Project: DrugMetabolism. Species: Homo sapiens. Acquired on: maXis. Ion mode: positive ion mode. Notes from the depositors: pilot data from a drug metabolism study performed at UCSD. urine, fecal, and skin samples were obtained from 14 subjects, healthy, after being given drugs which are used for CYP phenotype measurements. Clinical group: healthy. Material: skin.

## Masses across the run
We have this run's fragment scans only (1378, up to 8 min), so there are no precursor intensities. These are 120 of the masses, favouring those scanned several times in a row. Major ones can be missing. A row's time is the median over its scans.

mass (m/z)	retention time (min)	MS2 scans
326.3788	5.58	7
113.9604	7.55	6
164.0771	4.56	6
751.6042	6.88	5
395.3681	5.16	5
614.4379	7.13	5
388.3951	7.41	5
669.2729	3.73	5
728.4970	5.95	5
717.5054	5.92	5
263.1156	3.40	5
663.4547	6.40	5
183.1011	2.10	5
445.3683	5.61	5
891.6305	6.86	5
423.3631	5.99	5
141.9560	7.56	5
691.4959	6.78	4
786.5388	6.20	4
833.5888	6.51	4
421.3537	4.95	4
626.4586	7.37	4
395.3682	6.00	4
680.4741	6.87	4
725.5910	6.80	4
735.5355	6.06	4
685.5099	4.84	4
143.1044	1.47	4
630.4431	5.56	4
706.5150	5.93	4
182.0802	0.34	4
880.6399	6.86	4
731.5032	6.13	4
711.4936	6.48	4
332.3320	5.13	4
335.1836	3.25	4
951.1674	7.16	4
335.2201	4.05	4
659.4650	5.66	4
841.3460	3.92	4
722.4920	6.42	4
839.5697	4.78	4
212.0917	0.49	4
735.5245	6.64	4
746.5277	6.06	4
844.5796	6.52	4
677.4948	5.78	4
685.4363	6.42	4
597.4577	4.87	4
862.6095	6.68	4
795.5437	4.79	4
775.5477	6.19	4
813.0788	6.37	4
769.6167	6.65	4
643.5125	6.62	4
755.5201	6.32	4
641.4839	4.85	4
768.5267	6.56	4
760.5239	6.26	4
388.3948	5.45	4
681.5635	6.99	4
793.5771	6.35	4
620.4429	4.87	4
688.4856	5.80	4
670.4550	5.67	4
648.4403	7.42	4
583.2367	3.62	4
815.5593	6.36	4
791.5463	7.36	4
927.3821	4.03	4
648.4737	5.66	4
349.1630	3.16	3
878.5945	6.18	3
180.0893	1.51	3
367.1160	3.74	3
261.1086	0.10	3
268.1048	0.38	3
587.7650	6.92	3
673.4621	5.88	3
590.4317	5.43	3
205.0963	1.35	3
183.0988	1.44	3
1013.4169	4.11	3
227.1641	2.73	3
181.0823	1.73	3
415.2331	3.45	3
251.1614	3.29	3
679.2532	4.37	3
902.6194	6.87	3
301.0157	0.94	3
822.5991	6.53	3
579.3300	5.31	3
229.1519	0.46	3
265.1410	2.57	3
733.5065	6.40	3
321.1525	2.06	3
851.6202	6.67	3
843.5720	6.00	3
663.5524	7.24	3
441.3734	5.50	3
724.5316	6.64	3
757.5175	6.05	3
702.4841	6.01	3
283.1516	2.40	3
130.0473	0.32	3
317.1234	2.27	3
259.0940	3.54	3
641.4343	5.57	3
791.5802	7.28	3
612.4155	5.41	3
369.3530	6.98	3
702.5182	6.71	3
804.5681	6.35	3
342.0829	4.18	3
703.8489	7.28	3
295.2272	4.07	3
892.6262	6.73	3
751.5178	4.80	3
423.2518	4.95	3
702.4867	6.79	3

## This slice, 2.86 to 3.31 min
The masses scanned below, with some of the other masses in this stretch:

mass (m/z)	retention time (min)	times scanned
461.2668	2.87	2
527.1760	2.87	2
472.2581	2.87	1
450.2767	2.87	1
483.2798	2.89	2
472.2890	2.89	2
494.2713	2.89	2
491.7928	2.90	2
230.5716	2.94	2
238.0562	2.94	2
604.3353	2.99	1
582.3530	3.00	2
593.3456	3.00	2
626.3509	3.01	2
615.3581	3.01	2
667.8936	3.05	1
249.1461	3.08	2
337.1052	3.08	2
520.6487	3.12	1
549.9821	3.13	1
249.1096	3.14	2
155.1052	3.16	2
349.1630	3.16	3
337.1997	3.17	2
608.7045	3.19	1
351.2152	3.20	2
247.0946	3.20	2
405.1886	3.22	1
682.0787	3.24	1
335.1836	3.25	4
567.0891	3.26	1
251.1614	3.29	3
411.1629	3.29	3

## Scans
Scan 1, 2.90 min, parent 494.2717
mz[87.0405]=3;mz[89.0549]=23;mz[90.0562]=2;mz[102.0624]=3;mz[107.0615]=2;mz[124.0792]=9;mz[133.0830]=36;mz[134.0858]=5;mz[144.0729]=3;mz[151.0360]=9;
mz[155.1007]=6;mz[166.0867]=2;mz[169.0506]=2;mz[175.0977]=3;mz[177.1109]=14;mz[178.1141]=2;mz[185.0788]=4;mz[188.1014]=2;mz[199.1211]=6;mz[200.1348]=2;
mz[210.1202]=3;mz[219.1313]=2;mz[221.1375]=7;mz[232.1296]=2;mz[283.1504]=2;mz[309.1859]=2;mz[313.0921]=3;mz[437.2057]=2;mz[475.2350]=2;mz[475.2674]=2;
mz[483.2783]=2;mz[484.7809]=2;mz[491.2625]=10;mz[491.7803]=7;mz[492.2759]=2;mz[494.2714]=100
Tentative composition C26H40NO8+. This ion alone may not settle the call.

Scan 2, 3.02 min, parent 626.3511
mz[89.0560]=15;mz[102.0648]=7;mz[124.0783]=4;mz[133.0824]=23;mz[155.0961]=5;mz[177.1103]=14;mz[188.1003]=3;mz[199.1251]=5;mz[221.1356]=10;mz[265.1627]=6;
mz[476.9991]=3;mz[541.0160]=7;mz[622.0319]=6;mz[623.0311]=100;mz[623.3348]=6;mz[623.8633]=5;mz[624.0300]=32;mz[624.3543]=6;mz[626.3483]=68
Tentative composition C32H52NO11+. This scan alone may not settle the call. Much of the strong signal is not assigned to this ion.

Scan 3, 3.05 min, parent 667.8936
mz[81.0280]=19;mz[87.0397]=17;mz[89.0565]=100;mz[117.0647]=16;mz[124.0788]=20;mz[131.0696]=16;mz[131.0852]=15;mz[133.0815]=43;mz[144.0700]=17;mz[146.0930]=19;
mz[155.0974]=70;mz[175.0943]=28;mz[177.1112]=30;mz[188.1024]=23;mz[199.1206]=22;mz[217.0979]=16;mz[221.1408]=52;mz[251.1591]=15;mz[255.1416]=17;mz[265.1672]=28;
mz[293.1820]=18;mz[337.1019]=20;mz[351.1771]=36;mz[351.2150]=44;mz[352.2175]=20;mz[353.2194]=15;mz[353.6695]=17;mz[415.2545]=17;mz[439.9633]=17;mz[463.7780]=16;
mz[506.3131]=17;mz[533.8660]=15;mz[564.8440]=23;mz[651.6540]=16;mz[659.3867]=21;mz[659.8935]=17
Low-mass fragments fit 131.0852 C10H11+.

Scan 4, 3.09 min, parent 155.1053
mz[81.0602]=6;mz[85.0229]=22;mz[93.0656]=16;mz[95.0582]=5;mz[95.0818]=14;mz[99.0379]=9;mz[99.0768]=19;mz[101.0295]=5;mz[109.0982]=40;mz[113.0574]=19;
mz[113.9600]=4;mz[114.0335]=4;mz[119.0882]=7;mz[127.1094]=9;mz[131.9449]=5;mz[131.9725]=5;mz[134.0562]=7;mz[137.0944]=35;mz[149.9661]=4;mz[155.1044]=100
The ion is C9H15O2+. This scan alone may not settle the call.

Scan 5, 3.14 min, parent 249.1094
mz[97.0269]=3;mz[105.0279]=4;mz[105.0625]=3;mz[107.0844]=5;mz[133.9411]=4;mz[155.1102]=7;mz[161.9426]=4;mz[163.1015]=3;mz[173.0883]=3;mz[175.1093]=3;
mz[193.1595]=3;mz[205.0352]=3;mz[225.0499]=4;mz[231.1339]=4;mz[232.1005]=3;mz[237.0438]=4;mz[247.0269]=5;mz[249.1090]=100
Tentative composition C12H18NaO4+. This ion alone may not settle the call.

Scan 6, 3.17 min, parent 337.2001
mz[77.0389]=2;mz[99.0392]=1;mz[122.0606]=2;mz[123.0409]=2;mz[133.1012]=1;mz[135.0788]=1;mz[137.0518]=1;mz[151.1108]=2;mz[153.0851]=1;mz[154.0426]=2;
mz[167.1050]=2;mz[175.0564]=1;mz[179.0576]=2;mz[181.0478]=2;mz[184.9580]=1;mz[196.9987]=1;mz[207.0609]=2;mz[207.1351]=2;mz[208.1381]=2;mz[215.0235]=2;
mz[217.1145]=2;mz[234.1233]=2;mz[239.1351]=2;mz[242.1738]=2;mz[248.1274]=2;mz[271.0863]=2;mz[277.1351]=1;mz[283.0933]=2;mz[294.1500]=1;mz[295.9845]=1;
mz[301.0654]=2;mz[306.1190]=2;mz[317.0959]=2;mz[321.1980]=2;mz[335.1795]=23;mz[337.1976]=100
Low-mass fragments fit 133.1012 C10H13+, 77.0389 C6H5+.

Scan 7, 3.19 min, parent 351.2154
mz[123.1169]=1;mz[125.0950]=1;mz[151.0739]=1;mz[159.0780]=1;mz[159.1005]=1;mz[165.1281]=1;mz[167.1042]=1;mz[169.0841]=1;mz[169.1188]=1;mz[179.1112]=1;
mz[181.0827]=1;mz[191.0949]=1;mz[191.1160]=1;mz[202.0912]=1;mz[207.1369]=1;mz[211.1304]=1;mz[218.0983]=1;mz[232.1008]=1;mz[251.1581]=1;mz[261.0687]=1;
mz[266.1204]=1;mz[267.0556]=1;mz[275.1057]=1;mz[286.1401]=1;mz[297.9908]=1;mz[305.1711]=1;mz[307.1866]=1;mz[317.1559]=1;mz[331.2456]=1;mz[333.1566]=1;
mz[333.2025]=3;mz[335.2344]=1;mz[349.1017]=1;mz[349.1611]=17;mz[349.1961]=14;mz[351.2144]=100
Tentative composition C18H32NaO5+. This scan alone may not settle the call.

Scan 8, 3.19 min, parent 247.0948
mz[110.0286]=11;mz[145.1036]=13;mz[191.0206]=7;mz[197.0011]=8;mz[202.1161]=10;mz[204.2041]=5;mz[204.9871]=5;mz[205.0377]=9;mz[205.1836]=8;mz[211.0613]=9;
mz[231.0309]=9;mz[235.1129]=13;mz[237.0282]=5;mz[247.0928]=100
Tentative composition C12H16NaO4+. This scan alone may not settle the call.

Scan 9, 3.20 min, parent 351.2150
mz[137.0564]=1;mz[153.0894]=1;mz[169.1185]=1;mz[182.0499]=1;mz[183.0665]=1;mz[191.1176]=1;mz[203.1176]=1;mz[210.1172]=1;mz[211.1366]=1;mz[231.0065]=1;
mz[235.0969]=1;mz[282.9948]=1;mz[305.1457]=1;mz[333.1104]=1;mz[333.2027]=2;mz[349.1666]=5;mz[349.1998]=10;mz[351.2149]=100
Tentative composition C20H31O5+. This scan alone may not settle the call.

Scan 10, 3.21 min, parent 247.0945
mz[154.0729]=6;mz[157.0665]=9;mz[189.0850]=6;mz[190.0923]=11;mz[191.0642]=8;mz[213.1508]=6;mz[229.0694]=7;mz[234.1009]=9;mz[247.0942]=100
Tentative composition C12H16NaO4+. This scan alone may not settle the call.

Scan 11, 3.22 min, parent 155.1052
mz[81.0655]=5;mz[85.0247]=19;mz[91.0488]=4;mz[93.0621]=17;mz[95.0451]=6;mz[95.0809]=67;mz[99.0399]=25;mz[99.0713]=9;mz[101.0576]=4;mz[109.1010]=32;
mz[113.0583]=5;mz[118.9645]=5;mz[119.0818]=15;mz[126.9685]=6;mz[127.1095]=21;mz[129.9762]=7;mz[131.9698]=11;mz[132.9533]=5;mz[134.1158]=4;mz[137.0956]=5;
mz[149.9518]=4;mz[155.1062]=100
The ion is C9H15O2+. This scan alone may not settle the call.

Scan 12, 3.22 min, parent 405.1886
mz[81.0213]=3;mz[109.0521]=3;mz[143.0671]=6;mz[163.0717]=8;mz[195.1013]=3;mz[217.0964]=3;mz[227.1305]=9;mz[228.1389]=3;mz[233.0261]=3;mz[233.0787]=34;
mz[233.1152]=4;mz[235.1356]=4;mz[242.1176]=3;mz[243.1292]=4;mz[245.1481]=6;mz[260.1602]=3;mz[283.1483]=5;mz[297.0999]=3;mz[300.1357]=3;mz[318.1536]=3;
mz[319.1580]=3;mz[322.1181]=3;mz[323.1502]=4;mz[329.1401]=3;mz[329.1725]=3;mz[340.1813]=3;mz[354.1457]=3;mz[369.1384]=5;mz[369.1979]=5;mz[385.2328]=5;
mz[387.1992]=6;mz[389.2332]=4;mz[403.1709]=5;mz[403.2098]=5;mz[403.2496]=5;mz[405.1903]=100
Tentative composition C20H30NaO7+.
Assigned peaks: 405.1903 C20H30NaO7+ precursor; 323.1502 C17H23O6+; 283.1483 C13H24NaO5+; 245.1481 C14H22NaO2+; 195.1013 C11H15O3+; 163.0717 C8H12NaO2+; 143.0671 C5H12NaO3+

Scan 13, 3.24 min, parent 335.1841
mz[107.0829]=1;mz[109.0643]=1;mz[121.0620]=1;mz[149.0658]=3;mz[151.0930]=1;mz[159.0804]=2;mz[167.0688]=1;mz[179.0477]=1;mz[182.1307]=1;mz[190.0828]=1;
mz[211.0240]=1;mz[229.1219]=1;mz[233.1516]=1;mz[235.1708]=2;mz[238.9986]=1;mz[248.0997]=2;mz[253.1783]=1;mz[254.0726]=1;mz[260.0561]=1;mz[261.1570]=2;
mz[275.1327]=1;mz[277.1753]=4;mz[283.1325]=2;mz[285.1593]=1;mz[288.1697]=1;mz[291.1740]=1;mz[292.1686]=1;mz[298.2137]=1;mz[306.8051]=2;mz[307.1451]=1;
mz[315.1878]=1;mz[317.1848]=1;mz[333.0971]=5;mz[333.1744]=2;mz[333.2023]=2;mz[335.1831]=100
Tentative composition C17H28NaO5+. This ion alone may not settle the call.

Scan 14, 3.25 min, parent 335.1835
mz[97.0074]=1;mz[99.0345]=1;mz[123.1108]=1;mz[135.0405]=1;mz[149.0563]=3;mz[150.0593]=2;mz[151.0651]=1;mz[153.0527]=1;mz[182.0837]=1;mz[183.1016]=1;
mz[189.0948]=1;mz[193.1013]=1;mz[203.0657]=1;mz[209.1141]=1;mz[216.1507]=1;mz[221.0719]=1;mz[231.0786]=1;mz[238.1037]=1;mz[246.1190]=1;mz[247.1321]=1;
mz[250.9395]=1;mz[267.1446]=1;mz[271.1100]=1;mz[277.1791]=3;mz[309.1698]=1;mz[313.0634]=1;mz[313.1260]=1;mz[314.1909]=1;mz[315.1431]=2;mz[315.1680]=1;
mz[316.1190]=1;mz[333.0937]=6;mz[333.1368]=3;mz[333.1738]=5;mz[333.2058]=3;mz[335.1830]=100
Tentative composition C17H28NaO5+. This ion alone may not settle the call.

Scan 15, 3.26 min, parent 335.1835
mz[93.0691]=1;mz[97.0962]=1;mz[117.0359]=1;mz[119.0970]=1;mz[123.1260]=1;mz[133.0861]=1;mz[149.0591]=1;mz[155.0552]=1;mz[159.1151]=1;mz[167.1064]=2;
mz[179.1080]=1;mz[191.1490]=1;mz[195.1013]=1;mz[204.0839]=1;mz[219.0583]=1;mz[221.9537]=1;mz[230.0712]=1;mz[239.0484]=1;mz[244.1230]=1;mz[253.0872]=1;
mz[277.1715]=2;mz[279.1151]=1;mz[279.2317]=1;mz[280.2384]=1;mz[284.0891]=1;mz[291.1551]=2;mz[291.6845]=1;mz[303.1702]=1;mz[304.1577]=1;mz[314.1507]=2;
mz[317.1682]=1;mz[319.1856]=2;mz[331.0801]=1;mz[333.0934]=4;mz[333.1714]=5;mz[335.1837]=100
Tentative composition C17H28NaO5+. This ion alone may not settle the call.

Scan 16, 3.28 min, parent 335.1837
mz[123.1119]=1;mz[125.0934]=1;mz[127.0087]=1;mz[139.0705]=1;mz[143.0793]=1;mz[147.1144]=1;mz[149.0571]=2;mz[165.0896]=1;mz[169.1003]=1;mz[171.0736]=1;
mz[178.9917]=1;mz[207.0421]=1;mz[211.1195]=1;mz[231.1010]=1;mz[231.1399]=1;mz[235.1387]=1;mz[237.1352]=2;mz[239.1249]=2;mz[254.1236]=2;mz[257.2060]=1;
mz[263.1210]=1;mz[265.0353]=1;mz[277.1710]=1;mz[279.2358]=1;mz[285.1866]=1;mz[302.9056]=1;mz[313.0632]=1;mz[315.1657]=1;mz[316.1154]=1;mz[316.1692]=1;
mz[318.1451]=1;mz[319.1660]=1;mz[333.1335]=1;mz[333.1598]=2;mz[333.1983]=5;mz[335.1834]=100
Tentative composition C17H28NaO5+. This ion alone may not settle the call.

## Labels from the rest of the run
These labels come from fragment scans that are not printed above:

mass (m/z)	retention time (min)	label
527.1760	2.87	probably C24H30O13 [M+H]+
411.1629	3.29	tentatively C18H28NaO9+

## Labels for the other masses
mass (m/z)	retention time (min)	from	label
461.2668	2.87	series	likely an ethoxylated polymer, in a series with steps of C2H4O
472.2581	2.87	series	likely an ethoxylated polymer, in a series with steps of C2H4O
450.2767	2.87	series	likely an ethoxylated polymer, in a series with steps of C2H4O
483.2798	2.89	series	likely an ethoxylated polymer, in a series with steps of C2H4O
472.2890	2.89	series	likely an ethoxylated polymer, in a series with steps of C2H4O
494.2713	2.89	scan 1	tentatively C26H40NO8+, in a PEG-type series, so probably a contaminant
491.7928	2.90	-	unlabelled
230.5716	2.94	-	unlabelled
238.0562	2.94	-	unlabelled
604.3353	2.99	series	likely an ethoxylated polymer, in a series with steps of C2H4O
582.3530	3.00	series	likely an ethoxylated polymer, in a series with steps of C2H4O
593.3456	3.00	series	likely an ethoxylated polymer, in a series with steps of C2H4O
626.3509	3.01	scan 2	tentatively C32H52NO11+ (the spectrum may be mixed), in a PEG-type series, so probably a contaminant
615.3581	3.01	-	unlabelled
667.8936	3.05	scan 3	unlabelled
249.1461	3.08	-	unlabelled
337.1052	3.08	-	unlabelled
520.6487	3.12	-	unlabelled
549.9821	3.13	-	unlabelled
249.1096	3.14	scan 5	tentatively C12H18NaO4+
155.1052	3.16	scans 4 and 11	probably C9H15O2+
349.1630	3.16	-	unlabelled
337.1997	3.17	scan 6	unlabelled
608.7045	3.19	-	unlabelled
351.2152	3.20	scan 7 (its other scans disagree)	tentatively C18H32NaO5+
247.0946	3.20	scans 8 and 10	tentatively C12H16NaO4+
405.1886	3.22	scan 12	tentatively C20H30NaO7+
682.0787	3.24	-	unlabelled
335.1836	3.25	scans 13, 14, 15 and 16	tentatively C17H28NaO5+
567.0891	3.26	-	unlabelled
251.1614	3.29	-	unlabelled